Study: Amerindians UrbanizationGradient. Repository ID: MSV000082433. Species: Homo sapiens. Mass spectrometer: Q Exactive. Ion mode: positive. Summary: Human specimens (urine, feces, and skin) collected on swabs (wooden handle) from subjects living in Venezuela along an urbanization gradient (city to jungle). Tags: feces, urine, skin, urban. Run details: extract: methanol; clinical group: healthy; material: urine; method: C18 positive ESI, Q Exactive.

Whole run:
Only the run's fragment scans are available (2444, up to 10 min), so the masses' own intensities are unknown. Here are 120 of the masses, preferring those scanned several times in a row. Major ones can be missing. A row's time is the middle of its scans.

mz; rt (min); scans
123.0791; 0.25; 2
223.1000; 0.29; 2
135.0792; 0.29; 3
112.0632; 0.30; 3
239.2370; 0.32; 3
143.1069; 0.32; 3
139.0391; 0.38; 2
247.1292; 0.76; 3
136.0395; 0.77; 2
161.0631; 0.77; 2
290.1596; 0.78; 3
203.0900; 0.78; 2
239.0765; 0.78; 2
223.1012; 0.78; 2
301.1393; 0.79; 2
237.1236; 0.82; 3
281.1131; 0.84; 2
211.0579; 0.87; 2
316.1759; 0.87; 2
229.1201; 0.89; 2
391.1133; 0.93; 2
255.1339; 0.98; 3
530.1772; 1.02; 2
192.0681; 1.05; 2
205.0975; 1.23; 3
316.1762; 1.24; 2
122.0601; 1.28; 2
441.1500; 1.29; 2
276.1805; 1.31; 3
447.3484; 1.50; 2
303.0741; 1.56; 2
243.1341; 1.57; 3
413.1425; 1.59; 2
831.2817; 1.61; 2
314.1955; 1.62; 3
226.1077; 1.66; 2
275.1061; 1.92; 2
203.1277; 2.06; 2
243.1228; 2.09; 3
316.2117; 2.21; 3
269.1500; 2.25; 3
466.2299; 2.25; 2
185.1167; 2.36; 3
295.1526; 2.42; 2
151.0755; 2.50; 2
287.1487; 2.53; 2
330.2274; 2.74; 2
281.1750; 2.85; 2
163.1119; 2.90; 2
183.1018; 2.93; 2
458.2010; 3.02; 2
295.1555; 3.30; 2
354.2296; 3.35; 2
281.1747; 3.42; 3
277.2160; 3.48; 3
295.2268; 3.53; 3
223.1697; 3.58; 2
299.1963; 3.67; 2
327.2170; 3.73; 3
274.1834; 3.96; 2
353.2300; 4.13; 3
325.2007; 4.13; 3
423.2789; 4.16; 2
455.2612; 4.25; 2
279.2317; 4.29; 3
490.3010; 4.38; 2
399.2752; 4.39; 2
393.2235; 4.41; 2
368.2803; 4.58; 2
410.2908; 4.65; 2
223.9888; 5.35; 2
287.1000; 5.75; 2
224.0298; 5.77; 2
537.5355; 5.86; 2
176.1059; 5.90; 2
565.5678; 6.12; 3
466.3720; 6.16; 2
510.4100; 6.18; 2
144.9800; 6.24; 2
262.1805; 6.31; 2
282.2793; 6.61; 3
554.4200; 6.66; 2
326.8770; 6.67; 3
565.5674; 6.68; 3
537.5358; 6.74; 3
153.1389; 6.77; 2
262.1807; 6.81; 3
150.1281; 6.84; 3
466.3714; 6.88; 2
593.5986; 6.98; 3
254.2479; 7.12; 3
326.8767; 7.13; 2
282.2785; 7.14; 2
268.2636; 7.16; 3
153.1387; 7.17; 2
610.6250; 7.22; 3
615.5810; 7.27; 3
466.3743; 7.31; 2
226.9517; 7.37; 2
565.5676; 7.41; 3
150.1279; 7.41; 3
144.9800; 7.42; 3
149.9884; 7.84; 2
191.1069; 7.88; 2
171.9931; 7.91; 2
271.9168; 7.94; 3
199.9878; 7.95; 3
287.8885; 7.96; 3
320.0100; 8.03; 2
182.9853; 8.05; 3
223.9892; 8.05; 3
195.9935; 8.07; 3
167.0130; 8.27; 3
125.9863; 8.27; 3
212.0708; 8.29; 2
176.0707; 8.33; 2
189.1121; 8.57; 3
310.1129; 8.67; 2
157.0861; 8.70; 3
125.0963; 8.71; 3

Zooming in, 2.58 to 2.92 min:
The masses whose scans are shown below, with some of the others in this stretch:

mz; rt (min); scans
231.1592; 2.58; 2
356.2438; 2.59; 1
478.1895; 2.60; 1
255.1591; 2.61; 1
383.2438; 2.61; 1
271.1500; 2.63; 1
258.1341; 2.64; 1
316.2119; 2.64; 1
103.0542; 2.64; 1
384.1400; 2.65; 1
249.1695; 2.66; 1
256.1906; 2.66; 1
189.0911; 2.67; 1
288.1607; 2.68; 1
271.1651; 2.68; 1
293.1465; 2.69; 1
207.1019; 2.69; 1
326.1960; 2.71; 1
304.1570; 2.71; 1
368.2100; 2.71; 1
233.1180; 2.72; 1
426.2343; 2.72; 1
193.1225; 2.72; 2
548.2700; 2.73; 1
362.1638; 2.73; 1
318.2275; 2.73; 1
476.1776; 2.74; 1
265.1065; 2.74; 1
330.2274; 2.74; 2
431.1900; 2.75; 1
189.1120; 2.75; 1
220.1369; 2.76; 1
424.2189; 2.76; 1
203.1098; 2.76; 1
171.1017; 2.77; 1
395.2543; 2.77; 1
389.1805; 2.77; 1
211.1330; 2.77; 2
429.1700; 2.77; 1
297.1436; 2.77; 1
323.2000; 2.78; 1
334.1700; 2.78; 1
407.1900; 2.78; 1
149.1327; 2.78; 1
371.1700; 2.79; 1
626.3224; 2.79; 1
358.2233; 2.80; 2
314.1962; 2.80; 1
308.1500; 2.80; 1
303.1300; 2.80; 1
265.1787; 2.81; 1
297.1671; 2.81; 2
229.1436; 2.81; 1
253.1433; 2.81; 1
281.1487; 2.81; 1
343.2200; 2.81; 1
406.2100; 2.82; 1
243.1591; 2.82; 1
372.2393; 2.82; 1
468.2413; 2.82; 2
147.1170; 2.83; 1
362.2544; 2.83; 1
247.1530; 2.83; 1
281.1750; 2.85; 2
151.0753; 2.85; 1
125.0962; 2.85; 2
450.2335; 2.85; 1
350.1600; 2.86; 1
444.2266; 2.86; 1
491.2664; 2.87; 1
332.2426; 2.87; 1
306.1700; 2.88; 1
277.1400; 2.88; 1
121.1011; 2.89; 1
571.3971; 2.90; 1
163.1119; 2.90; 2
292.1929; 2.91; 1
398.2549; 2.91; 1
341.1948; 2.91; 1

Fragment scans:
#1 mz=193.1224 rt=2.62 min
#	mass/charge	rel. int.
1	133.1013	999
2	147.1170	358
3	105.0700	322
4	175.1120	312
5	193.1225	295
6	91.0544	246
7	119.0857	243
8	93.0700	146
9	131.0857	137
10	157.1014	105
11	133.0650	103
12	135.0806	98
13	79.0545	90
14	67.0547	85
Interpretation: Ion formula C12H17O2+; adduct and structure open.
Annotated peaks: 193.1225: C12H17O2+ (precursor) | 175.1120: C12H15O+ (loss of H2O) | 157.1014: C12H13+ (loss of 2 H2O) | 147.1170: C11H15+ (loss of CH2O2) | 135.0806: C9H11O+ (loss of C3H6O) | 133.1013: C10H13+ (loss of C2H4O2) | 133.0650: C9H9O+ (loss of C3H8O) | 131.0857: C10H11+ (loss of C2H6O2) | 119.0857: C9H11+ (loss of C3H6O2) | 105.0700: C8H9+ (loss of C4H8O2) | 93.0700: C7H9+ | 91.0544: C7H7+ | 79.0545: C6H7+ | 67.0547: C5H7+

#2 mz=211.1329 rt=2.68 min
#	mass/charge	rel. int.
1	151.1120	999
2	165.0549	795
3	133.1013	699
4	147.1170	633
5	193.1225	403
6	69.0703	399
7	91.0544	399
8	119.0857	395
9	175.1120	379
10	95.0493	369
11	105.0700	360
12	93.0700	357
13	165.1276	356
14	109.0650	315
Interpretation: Tentatively Jasmonic acid, CCC=CCC1C(=O)CCC1CC(=O)O (C12H18O3, [M+H]+).
Candidates for C12H18O3 [M+H]+, with the chance of each: Jasmonic acid, CCC=CCC1C(=O)CCC1CC(=O)O: 0.64 | not listed: 0.36
Annotated peaks: 193.1225: C12H17O2+ (loss of H2O) | 175.1120: C12H15O+ (loss of 2 H2O) | 165.1276: C11H17O+ (loss of CH2O2) | 151.1120: C10H15O+ (loss of C2H4O2) | 147.1170: C11H15+ (loss of CH2O2 + H2O) | 133.1013: C10H13+ (loss of C2H6O3) | 119.0857: C9H11+ (loss of C3H8O3) | 109.0650: C7H9O+ | 105.0700: C8H9+ | 95.0493: C6H7O+ | 93.0700: C7H9+ | 91.0544: C7H7+ | 69.0703: C5H9+

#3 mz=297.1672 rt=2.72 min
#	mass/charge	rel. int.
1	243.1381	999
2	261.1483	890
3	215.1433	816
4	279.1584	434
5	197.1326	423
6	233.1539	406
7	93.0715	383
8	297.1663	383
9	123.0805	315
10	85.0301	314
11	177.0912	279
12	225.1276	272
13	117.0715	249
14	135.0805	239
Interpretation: Tentative composition C14H26NaO5+. Another ion of the same compound would help confirm this.

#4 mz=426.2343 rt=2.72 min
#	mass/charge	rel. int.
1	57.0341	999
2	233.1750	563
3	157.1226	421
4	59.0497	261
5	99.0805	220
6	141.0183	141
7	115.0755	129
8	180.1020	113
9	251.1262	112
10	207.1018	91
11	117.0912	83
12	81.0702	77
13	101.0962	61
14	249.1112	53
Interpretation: C18H36NO10+; most likely C18H32O10 as [M+NH4]+. No structure assigned.
Annotated peaks: 233.1750: C12H25O4+ | 207.1018: C12H15O3+ | 180.1020: C10H14NO2+ | 157.1226: C9H17O2+ | 141.0183: C6H5O4+ | 117.0912: C6H13O2+ | 115.0755: C6H11O2+ | 101.0962: C6H13O+ | 99.0805: C6H11O+ | 81.0702: C6H9+ | 59.0497: C3H7O+ | 57.0341: C3H5O+

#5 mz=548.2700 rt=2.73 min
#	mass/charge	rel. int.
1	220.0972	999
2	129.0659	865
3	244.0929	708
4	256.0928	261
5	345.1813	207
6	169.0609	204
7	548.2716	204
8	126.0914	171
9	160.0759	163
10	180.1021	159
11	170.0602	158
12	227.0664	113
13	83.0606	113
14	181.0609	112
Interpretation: Low-mass fragments fit 169.0609 C7H9N2O3+, 129.0659 C5H9N2O2+, 83.0606 C4H7N2+.

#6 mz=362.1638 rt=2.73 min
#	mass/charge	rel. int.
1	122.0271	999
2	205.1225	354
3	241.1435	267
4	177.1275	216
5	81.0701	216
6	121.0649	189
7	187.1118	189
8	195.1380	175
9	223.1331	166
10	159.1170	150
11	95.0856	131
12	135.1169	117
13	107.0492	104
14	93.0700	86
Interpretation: C16H28NO6S+; most likely C16H27NO6S as [M+H]+. No structure assigned.
Annotated peaks: 241.1435: C13H21O4+ | 223.1331: C13H19O3+ | 205.1225: C13H17O2+ | 195.1380: C12H19O2+ | 187.1118: C13H15O+ | 177.1275: C12H17O+ | 159.1170: C12H15+ | 135.1169: C10H15+ | 122.0271: C3H8NO2S+ | 121.0649: C8H9O+ | 107.0492: C7H7O+ | 95.0856: C7H11+ | 93.0700: C7H9+ | 81.0701: C6H9+

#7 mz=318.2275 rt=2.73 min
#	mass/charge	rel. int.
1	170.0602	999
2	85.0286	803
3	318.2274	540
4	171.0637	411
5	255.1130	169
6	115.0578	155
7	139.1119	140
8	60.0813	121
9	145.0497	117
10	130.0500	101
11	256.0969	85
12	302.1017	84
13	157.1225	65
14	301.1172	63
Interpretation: Level 3: CAR 9:0;O | C16H31NO5 | [M+H]+. The places of the oxygens and of any double bond are not determined.
Annotated peaks: 318.2274: C16H32NO5+ (precursor) | 157.1225: C9H17O2+ | 145.0497: C6H9O4+ | 139.1119: C9H15O+ | 130.0500: C5H8NO3+ | 85.0286: C4H5O2+ | 60.0813: C3H10N+

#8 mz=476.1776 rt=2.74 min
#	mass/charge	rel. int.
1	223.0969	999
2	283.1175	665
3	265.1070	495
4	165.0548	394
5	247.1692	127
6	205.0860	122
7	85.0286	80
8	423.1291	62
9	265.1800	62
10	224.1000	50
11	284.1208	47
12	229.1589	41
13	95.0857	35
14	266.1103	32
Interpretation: C20H30NO12+; most likely C20H26O12 as [M+NH4]+. No structure assigned.
Annotated peaks: 423.1291: C20H23O10+ (loss of 2 H2O + NH3) | 283.1175: C14H19O6+ | 265.1800: C16H25O3+ | 265.1070: C14H17O5+ | 247.1692: C16H23O2+ | 229.1589: C16H21O+ | 223.0969: C12H15O4+ | 205.0860: C12H13O3+ | 165.0548: C9H9O3+ | 85.0286: C4H5O2+

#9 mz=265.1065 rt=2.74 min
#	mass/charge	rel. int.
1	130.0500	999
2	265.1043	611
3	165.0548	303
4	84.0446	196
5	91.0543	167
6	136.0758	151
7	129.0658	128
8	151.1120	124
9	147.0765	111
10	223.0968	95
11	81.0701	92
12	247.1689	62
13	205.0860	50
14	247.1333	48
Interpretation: Tentative composition C12H18NaO5+. This scan alone may not settle the call. Much of the strong signal is not assigned to this ion.

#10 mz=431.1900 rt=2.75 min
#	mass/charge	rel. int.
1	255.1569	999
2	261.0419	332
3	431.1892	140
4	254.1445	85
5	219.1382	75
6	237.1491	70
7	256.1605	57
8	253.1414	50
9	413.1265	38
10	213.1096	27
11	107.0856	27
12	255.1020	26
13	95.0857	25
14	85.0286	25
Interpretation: Comes out with scan 4, and together they fit one molecule, C18H32O10, as [M+NH4]+ there and [M+Na]+ here. That would make the ion C18H32NaO10+.
Annotated peaks: 431.1892: C18H32NaO10+ (precursor) | 255.1569: C12H24NaO4+ | 253.1414: C12H22NaO4+ | 237.1491: C14H21O3+ | 219.1382: C14H19O2+

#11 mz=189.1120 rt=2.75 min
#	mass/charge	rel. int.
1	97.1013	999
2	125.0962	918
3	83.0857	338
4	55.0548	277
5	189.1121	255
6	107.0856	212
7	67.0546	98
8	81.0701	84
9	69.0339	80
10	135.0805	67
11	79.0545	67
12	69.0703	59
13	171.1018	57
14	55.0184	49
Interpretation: C9H17O4+; most likely C9H16O4 as [M+H]+. No structure assigned. Class: Fatty Acyls.
Candidates for C9H16O4 [M+H]+, with the chance of each: Azelaic acid, O=C(O)CCCCCCCC(=O)O: 0.43 | 3-ethylheptanedioic acid, CCC(CCCC(=O)O)CC(=O)O: 0.03 | 3,4-dimethylheptanedioic acid, CC(CCC(=O)O)C(C)CC(=O)O: 0.03 | not listed: 0.51
Annotated peaks: 189.1121: C9H17O4+ (precursor) | 171.1018: C9H15O3+ (loss of H2O) | 135.0805: C9H11O+ (loss of 3 H2O) | 125.0962: C8H13O+ (loss of CH2O2 + H2O) | 107.0856: C8H11+ | 97.1013: C7H13+ (loss of C2H4O4) | 83.0857: C6H11+ | 81.0701: C6H9+ | 79.0545: C6H7+ | 69.0703: C5H9+ | 69.0339: C4H5O+ | 67.0546: C5H7+ | 55.0548: C4H7+ | 55.0184: C3H3O+

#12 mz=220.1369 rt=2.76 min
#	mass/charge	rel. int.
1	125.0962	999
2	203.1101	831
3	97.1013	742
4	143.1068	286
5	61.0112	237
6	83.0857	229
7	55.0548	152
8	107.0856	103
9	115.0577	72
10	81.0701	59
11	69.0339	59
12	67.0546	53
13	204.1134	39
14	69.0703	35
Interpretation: Ion formula C10H22NO2S+; adduct and structure open.
Annotated peaks: 203.1101: C10H19O2S+ (loss of NH3) | 143.1068: C8H15O2+ (loss of C2H7NS) | 125.0962: C8H13O+ | 115.0577: C6H11S+ | 107.0856: C8H11+ | 97.1013: C7H13+ | 83.0857: C6H11+ | 81.0701: C6H9+ | 69.0339: C4H5O+ | 67.0546: C5H7+ | 61.0112: C2H5S+ | 55.0548: C4H7+

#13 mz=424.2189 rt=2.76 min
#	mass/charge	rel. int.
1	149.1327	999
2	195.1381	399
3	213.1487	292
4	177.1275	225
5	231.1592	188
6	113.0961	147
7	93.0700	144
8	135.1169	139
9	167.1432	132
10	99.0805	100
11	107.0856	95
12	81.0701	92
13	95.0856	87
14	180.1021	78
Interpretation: C18H34NO10+; most likely C18H30O10 as [M+NH4]+. No structure assigned.
Annotated peaks: 231.1592: C12H23O4+ | 213.1487: C12H21O3+ | 195.1381: C12H19O2+ | 180.1021: C10H14NO2+ | 177.1275: C12H17O+ | 167.1432: C11H19O+ | 149.1327: C11H17+ | 135.1169: C10H15+ | 113.0961: C7H13O+ | 107.0856: C8H11+ | 99.0805: C6H11O+ | 95.0856: C7H11+ | 93.0700: C7H9+ | 81.0701: C6H9+

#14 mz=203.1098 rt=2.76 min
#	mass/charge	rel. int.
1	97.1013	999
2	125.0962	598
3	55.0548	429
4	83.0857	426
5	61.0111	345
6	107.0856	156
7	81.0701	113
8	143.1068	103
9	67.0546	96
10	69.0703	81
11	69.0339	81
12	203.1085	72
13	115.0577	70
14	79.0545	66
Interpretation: Ion formula C10H19O2S+; adduct and structure open.
Annotated peaks: 203.1085: C10H19O2S+ (precursor) | 143.1068: C8H15O2+ (loss of C2H4S) | 125.0962: C8H13O+ (loss of C2H6OS) | 115.0577: C6H11S+ (loss of C4H8O2) | 107.0856: C8H11+ | 97.1013: C7H13+ | 83.0857: C6H11+ | 81.0701: C6H9+ | 79.0545: C6H7+ | 69.0703: C5H9+ | 69.0339: C4H5O+ | 67.0546: C5H7+ | 61.0111: C2H5S+ | 55.0548: C4H7+

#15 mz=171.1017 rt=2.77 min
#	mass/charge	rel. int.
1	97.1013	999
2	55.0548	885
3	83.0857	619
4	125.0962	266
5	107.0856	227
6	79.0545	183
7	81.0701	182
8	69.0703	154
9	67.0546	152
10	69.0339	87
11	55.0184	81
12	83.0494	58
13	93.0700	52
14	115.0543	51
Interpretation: Ion formula C9H15O3+; adduct and structure open. Class: Lactones.
Annotated peaks: 125.0962: C8H13O+ (loss of CH2O2) | 107.0856: C8H11+ (loss of CH2O2 + H2O) | 97.1013: C7H13+ (loss of C2H2O3) | 93.0700: C7H9+ (loss of C2H6O3) | 83.0857: C6H11+ (loss of C3H4O3) | 83.0494: C5H7O+ (loss of C4H8O2) | 81.0701: C6H9+ (loss of C3H6O3) | 79.0545: C6H7+ (loss of C3H8O3) | 69.0703: C5H9+ | 69.0339: C4H5O+ | 67.0546: C5H7+ | 55.0548: C4H7+ | 55.0184: C3H3O+

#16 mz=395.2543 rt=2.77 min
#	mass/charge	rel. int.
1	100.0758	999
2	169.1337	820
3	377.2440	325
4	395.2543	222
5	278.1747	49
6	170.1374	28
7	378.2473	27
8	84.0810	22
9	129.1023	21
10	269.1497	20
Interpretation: Tentative composition C21H35N2O5+.
Annotated peaks: 395.2543: C21H35N2O5+ (precursor) | 377.2440: C21H33N2O4+ (loss of H2O) | 278.1747: C16H24NO3+ | 169.1337: C9H17N2O+ | 100.0758: C5H10NO+

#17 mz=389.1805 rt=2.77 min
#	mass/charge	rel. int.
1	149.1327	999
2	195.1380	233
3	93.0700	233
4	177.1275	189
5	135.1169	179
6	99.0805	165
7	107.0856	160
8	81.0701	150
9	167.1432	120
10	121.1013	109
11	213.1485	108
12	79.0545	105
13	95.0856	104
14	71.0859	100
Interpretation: Elutes with scan 13, and together they fit one molecule, C18H30O10, as [M+NH4]+ there and [M+H-H2O]+ here. The ion is then C18H29O9+.
Annotated peaks: 213.1485: C12H21O3+ | 195.1380: C12H19O2+ | 177.1275: C12H17O+ | 167.1432: C11H19O+ | 149.1327: C11H17+ | 135.1169: C10H15+ | 121.1013: C9H13+ | 107.0856: C8H11+ | 99.0805: C6H11O+ | 95.0856: C7H11+ | 93.0700: C7H9+ | 81.0701: C6H9+ | 79.0545: C6H7+ | 71.0859: C5H11+

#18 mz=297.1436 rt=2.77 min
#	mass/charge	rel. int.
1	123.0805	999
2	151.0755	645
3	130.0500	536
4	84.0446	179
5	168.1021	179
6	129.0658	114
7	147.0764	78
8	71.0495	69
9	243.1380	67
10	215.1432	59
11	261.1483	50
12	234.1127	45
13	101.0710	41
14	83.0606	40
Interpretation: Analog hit: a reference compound | CC=CC=CC(=O)NC(CCC(N)=O)C(=O)O | [M+H]+ | delta +56.0262 | +C3H4O. That gives C14H20N2O5 ([M+H]+). Treat the relationship as a lead only.
Annotated peaks: 168.1021: C9H14NO2+ | 151.0755: C9H11O2+ | 147.0764: C5H11N2O3+ | 130.0500: C5H8NO3+ | 129.0658: C5H9N2O2+ | 123.0805: C8H11O+ | 101.0710: C4H9N2O+ | 84.0446: C4H6NO+ | 83.0606: C4H7N2+ | 71.0495: C4H7O+

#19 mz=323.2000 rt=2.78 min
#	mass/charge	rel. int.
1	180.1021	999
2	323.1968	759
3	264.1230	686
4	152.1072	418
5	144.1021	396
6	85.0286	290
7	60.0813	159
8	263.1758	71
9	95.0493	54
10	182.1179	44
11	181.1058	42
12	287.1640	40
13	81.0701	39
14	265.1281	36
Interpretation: Low-mass fragments fit 85.0286 C4H5O2+, 60.0813 C3H10N+. Commonly read as 85.0286 (the acylcarnitine marker), though other structures fit.

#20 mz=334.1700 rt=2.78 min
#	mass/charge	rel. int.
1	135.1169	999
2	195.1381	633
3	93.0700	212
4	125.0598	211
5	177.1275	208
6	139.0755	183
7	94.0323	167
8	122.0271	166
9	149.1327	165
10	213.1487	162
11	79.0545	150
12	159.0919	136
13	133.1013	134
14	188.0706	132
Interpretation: Tentative composition C15H28NO5S+.
Annotated peaks: 213.1487: C12H21O3+ | 195.1381: C12H19O2+ | 177.1275: C12H17O+ | 149.1327: C11H17+ | 139.0755: C8H11O2+ | 135.1169: C10H15+ | 133.1013: C10H13+ | 125.0598: C7H9O2+ | 122.0271: C3H8NO2S+ | 94.0323: C2H8NOS+ | 93.0700: C7H9+ | 79.0545: C6H7+

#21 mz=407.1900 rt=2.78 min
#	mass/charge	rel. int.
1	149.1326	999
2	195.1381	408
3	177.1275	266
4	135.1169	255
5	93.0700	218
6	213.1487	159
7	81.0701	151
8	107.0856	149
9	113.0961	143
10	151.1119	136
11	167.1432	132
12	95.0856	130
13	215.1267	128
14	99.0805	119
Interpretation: Elutes with scan 13, and the two masses fit one molecule, C18H30O10, as [M+NH4]+ there and [M+H]+ here. That would make the ion C18H31O10+.
Annotated peaks: 213.1487: C12H21O3+ | 195.1381: C12H19O2+ | 177.1275: C12H17O+ | 167.1432: C11H19O+ | 151.1119: C10H15O+ | 149.1326: C11H17+ | 135.1169: C10H15+ | 113.0961: C7H13O+ | 107.0856: C8H11+ | 99.0805: C6H11O+ | 95.0856: C7H11+ | 93.0700: C7H9+ | 81.0701: C6H9+

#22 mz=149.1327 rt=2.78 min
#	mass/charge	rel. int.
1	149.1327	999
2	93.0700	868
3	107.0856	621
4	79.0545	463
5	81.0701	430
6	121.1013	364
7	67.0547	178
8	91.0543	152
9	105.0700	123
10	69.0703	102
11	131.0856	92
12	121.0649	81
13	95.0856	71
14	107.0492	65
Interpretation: Ion formula C11H17+; adduct and structure open.
Annotated peaks: 149.1327: C11H17+ (precursor) | 121.1013: C9H13+ (loss of C2H4) | 107.0856: C8H11+ (loss of C3H6) | 105.0700: C8H9+ (loss of C3H8) | 95.0856: C7H11+ (loss of C4H6) | 93.0700: C7H9+ (loss of C4H8) | 91.0543: C7H7+ (loss of C4H10) | 81.0701: C6H9+ (loss of C5H8) | 79.0545: C6H7+ (loss of C5H10) | 69.0703: C5H9+ (loss of C6H8) | 67.0547: C5H7+ (loss of C6H10)

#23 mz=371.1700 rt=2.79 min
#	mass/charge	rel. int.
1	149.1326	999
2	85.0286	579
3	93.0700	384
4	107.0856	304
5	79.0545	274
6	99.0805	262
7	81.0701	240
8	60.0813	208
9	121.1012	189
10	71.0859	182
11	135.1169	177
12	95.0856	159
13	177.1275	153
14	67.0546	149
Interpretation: Comes out with scan 13, and the two masses fit one molecule, C18H30O10, as [M+NH4]+ there and [M+H-2H2O]+ here. The ion is then C18H27O8+.
Annotated peaks: 177.1275: C12H17O+ | 149.1326: C11H17+ | 135.1169: C10H15+ | 121.1012: C9H13+ | 107.0856: C8H11+ | 99.0805: C6H11O+ | 95.0856: C7H11+ | 93.0700: C7H9+ | 85.0286: C4H5O2+ | 81.0701: C6H9+ | 79.0545: C6H7+ | 71.0859: C5H11+ | 67.0546: C5H7+

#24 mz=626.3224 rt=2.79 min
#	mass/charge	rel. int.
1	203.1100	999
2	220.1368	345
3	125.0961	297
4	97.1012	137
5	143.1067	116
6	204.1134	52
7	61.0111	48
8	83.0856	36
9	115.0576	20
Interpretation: Tentative composition C33H45N4O8+. What was isolated is the M+1 isotope of that ion.

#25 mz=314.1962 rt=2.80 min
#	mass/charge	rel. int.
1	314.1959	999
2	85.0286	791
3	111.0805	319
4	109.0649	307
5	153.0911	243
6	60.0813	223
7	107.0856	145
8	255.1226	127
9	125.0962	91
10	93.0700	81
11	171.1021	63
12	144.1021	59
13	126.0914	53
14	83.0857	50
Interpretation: Lipid: CAR 9:2;O (C16H27NO5, [M+H]+).
Annotated peaks: 314.1959: C16H28NO5+ (precursor) | 255.1226: C13H19O5+ (loss of C3H9N) | 171.1021: C9H15O3+ | 153.0911: C9H13O2+ | 144.1021: C7H14NO2+ | 126.0914: C7H12NO+ | 125.0962: C8H13O+ | 111.0805: C7H11O+ | 109.0649: C7H9O+ | 107.0856: C8H11+ | 93.0700: C7H9+ | 85.0286: C4H5O2+ | 83.0857: C6H11+ | 60.0813: C3H10N+

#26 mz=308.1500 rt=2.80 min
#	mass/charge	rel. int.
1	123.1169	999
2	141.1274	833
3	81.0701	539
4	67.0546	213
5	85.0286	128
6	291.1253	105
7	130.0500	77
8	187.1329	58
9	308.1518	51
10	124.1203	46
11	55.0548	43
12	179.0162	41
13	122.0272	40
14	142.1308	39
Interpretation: Tentative formulas, best first: C16H22NO5+ 0.87. If right, neutral C16H18O5, [M+NH4]+. If C16H22NO5+: fragments: 187.1329 C10H19O3+, 141.1274 C9H17O+, 123.1169 C9H15+, 85.0286 C4H5O2+, 81.0701 C6H9+, 67.0546 C5H7+, 55.0548 C4H7+.

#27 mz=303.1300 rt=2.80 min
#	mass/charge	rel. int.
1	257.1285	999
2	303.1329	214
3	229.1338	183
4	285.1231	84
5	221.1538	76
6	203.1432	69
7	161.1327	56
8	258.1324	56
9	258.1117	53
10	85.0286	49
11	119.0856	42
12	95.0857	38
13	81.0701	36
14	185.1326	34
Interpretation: Tentative composition C14H20N2NaO4+. Another ion of the same compound would help confirm this.

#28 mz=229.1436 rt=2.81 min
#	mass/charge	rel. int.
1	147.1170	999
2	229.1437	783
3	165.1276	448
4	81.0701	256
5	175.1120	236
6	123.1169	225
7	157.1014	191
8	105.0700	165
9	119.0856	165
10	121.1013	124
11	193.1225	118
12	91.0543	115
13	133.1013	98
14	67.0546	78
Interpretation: Lipid FA 12:2;O2 (C12H20O4, [M+H]+), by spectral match.
Annotated peaks: 229.1437: C12H21O4+ (precursor) | 193.1225: C12H17O2+ (loss of 2 H2O) | 175.1120: C12H15O+ (loss of 3 H2O) | 165.1276: C11H17O+ (loss of CH2O2 + H2O) | 157.1014: C12H13+ | 147.1170: C11H15+ | 133.1013: C10H13+ | 123.1169: C9H15+ | 121.1013: C9H13+ | 119.0856: C9H11+ | 105.0700: C8H9+ | 91.0543: C7H7+ | 81.0701: C6H9+ | 67.0546: C5H7+

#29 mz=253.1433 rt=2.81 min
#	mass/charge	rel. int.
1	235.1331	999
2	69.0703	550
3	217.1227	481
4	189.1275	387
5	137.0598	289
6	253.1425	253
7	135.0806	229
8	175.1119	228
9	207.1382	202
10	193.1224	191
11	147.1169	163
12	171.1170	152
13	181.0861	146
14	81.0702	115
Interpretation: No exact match. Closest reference: 14-Hydroxy-Parthenolide, C=C1C(=O)OC2C1CCC(CO)=CCCC1(C)OC21 ([M+H]+ 265.1434), shifted by -12.0000 (-C). Likely C14H20O4, observed as [M+H]+. Treat the relationship as a lead only.
Annotated peaks: 253.1425: C14H21O4+ (precursor) | 235.1331: C14H19O3+ (loss of H2O) | 217.1227: C14H17O2+ (loss of 2 H2O) | 207.1382: C13H19O2+ (loss of CH2O2) | 193.1224: C12H17O2+ (loss of C2H4O2) | 189.1275: C13H17O+ (loss of CH2O2 + H2O) | 175.1119: C12H15O+ (loss of C2H6O3) | 171.1170: C13H15+ | 147.1169: C11H15+ | 137.0598: C8H9O2+ | 135.0806: C9H11O+ | 81.0702: C6H9+ | 69.0703: C5H9+

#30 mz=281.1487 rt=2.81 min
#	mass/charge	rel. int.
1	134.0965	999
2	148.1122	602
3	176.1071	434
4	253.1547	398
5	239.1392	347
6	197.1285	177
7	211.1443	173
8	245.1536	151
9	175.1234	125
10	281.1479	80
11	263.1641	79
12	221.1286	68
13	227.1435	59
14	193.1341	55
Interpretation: Ion formula C14H21N2O4+; adduct and structure open.
Candidates for C14H20N2O4 [M+H]+, with the chance of each: CC(=O)NC(CCCCn1c(C)ccc1C=O)C(=O)O (in silico): 0.14 | CC(=O)NC1C=CC(CCC(NC(C)=O)C(=O)O)C=C1: 0.09 | CC(=O)NC(CCCCn1cccc1C(C)=O)C(=O)O (in silico): 0.04 | not listed: 0.73
Annotated peaks: 281.1479: C14H21N2O4+ (precursor) | 253.1547: C13H21N2O3+ (loss of CO) | 239.1392: C12H19N2O3+ (loss of C2H2O) | 221.1286: C12H17N2O2+ (loss of C2H4O2) | 211.1443: C11H19N2O2+ (loss of C3H2O2) | 197.1285: C10H17N2O2+ (loss of C4H4O2) | 193.1341: C11H17N2O+ (loss of C3H4O3) | 176.1071: C11H14NO+ | 175.1234: C11H15N2+ | 148.1122: C10H14N+ | 134.0965: C9H12N+

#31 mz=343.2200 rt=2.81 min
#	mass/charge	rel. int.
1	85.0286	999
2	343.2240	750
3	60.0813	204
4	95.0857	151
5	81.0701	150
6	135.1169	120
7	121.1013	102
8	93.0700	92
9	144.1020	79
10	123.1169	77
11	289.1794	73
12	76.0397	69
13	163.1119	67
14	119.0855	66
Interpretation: C17H31N2O5+; most likely C17H30N2O5 as [M+H]+. No structure assigned.
Annotated peaks: 343.2240: C17H31N2O5+ (precursor) | 163.1119: C11H15O+ | 144.1020: C7H14NO2+ | 135.1169: C10H15+ | 123.1169: C9H15+ | 121.1013: C9H13+ | 119.0855: C9H11+ | 95.0857: C7H11+ | 93.0700: C7H9+ | 85.0286: C4H5O2+ | 81.0701: C6H9+ | 76.0397: C2H6NO2+ | 60.0813: C3H10N+

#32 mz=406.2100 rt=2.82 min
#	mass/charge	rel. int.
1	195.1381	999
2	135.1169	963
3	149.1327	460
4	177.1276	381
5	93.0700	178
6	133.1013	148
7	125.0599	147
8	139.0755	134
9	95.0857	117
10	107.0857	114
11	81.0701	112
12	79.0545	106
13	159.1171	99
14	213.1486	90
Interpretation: Low-mass fragments fit 159.1171 C12H15+, 149.1327 C11H17+, 135.1169 C10H15+, 133.1013 C10H13+, 107.0857 C8H11+, 95.0857 C7H11+, 93.0700 C7H9+, 81.0701 C6H9+, 79.0545 C6H7+.

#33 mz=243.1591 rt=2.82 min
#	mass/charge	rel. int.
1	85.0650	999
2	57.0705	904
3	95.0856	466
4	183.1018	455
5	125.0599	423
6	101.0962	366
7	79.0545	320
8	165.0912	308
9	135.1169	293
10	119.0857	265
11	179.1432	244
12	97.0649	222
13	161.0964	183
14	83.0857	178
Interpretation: C13H23O4+; most likely C13H22O4 as [M+H]+. No structure assigned.
Annotated peaks: 183.1018: C10H15O3+ (loss of C3H8O) | 179.1432: C12H19O+ (loss of CH2O2 + H2O) | 165.0912: C10H13O2+ | 161.0964: C11H13O+ | 135.1169: C10H15+ | 125.0599: C7H9O2+ | 119.0857: C9H11+ | 101.0962: C6H13O+ | 97.0649: C6H9O+ | 95.0856: C7H11+ | 85.0650: C5H9O+ | 83.0857: C6H11+ | 79.0545: C6H7+ | 57.0705: C4H9+

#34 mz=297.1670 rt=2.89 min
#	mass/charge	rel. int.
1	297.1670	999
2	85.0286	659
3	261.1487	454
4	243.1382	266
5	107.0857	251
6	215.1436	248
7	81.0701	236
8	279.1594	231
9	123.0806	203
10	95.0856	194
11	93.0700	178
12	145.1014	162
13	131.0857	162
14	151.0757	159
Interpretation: C14H26NaO5+; most likely C14H26O5 as [M+Na]+. No structure assigned. Another ion of the same compound would help confirm this.
Annotated peaks: 297.1670: C14H26NaO5+ (precursor) | 151.0757: C9H11O2+ | 145.1014: C11H13+ | 131.0857: C10H11+ | 123.0806: C8H11O+ | 107.0857: C8H11+ | 95.0856: C7H11+ | 93.0700: C7H9+ | 85.0286: C4H5O2+ | 81.0701: C6H9+

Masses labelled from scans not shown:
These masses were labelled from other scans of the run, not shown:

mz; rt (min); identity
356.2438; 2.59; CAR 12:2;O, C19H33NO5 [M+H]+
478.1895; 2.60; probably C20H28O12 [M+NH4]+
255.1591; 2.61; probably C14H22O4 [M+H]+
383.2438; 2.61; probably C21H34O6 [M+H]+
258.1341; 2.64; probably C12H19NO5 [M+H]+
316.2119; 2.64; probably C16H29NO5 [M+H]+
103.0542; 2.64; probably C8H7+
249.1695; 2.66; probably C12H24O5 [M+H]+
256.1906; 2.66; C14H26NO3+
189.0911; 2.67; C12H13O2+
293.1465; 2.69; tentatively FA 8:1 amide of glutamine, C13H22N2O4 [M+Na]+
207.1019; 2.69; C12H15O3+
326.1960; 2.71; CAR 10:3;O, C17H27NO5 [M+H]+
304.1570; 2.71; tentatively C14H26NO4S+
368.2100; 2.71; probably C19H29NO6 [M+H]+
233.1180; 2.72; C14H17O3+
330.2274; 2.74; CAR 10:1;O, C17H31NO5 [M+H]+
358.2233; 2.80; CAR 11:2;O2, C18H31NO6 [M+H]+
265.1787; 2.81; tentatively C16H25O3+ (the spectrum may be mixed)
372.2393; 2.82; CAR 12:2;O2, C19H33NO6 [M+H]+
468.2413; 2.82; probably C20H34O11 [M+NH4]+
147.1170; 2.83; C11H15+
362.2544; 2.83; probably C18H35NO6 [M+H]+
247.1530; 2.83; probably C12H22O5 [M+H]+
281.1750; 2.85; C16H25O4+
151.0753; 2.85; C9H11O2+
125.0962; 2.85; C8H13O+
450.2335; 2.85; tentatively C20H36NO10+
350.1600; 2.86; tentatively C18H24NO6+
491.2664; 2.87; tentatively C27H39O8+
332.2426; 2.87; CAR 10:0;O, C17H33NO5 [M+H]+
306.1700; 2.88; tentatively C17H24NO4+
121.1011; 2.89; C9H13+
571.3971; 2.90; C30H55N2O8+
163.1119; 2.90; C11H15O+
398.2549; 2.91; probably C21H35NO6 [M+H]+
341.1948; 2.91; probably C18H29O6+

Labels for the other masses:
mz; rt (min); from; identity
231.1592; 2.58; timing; probably [M+H-H2O]+ of the molecule that gives 249.1695 (C12H24O5)
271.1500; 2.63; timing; probably [M+Na]+ of the molecule that gives 249.1695 (C12H24O5)
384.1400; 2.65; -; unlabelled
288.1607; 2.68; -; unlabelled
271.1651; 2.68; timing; probably [M+H]+ of the molecule that gives 293.1465 (tentatively FA 8:1 amide of glutamine)
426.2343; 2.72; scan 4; probably C18H32O10 [M+NH4]+
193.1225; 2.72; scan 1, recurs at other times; C12H17O2+ (perhaps background, or a peak's tail)
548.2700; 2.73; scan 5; unlabelled
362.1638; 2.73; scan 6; probably C16H27NO6S [M+H]+
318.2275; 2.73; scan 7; CAR 9:0;O, C16H31NO5 [M+H]+
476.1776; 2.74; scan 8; probably C20H26O12 [M+NH4]+
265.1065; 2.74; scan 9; tentatively C12H18NaO5+ (the spectrum may be mixed)
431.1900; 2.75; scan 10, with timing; probably [M+Na]+ of the molecule that gives 426.2343 (C18H32O10)
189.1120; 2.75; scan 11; probably C9H16O4 [M+H]+
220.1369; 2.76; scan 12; C10H22NO2S+
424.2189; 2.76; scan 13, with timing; probably [M+NH4]+ of the molecule that gives 407.1900 (C18H30O10)
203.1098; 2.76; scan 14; C10H19O2S+
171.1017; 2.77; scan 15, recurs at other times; C9H15O3+ (perhaps background, or a peak's tail)
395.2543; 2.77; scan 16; tentatively C21H35N2O5+
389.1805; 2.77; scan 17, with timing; probably [M+H-H2O]+ of the molecule that gives 407.1900 (C18H30O10)
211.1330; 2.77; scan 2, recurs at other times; tentatively Jasmonic acid, C12H18O3 [M+H]+ (perhaps background, or a peak's tail)
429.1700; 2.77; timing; probably [M+Na]+ of the molecule that gives 407.1900 (C18H30O10)
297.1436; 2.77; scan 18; probably C14H20N2O5 [M+H]+
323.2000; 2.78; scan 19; unlabelled
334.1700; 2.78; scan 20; tentatively C15H28NO5S+
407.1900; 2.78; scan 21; probably C18H30O10 [M+H]+
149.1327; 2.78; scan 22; C11H17+
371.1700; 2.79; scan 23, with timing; probably [M+H-2H2O]+ of the molecule that gives 407.1900 (C18H30O10)
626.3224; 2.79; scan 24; perhaps an isotope peak of C33H45N4O8+
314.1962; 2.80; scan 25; CAR 9:2;O, C16H27NO5 [M+H]+
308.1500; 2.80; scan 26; unlabelled
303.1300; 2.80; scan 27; tentatively C14H20N2NaO4+
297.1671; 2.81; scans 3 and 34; probably C14H26O5 [M+Na]+
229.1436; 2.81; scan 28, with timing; putatively FA 12:2;O2, C12H20O4 [M+H]+, though it may just be [M+H-H2O]+ of the molecule that gives 247.1530 (C12H22O5)
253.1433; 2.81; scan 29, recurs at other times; probably C14H20O4 [M+H]+ (perhaps background, or a peak's tail)
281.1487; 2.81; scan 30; C14H21N2O4+
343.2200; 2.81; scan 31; probably C17H30N2O5 [M+H]+
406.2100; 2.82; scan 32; unlabelled
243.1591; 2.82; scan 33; probably C13H22O4 [M+H]+
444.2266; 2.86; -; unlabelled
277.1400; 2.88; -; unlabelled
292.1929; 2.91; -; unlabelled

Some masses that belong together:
- At 2.66 min, 3 masses probably come from one molecule, C12H24O5: 249.1695 [M+H]+, 271.1500 [M+Na]+ and 231.1592 [M+H-H2O]+.
- At 2.69 min, 2 masses probably come from one molecule, tentatively FA 8:1 amide of glutamine (C13H22N2O4): 293.1465 [M+Na]+ and 271.1651 [M+H]+.
- At 2.72 min, 2 masses probably come from one molecule, C18H32O10: 426.2343 [M+NH4]+ and 431.1900 [M+Na]+.
- At 2.78 min, 5 masses probably come from one molecule, C18H30O10: 407.1900 [M+H]+, 429.1700 [M+Na]+, 424.2189 [M+NH4]+, 389.1805 [M+H-H2O]+ and 371.1700 [M+H-2H2O]+.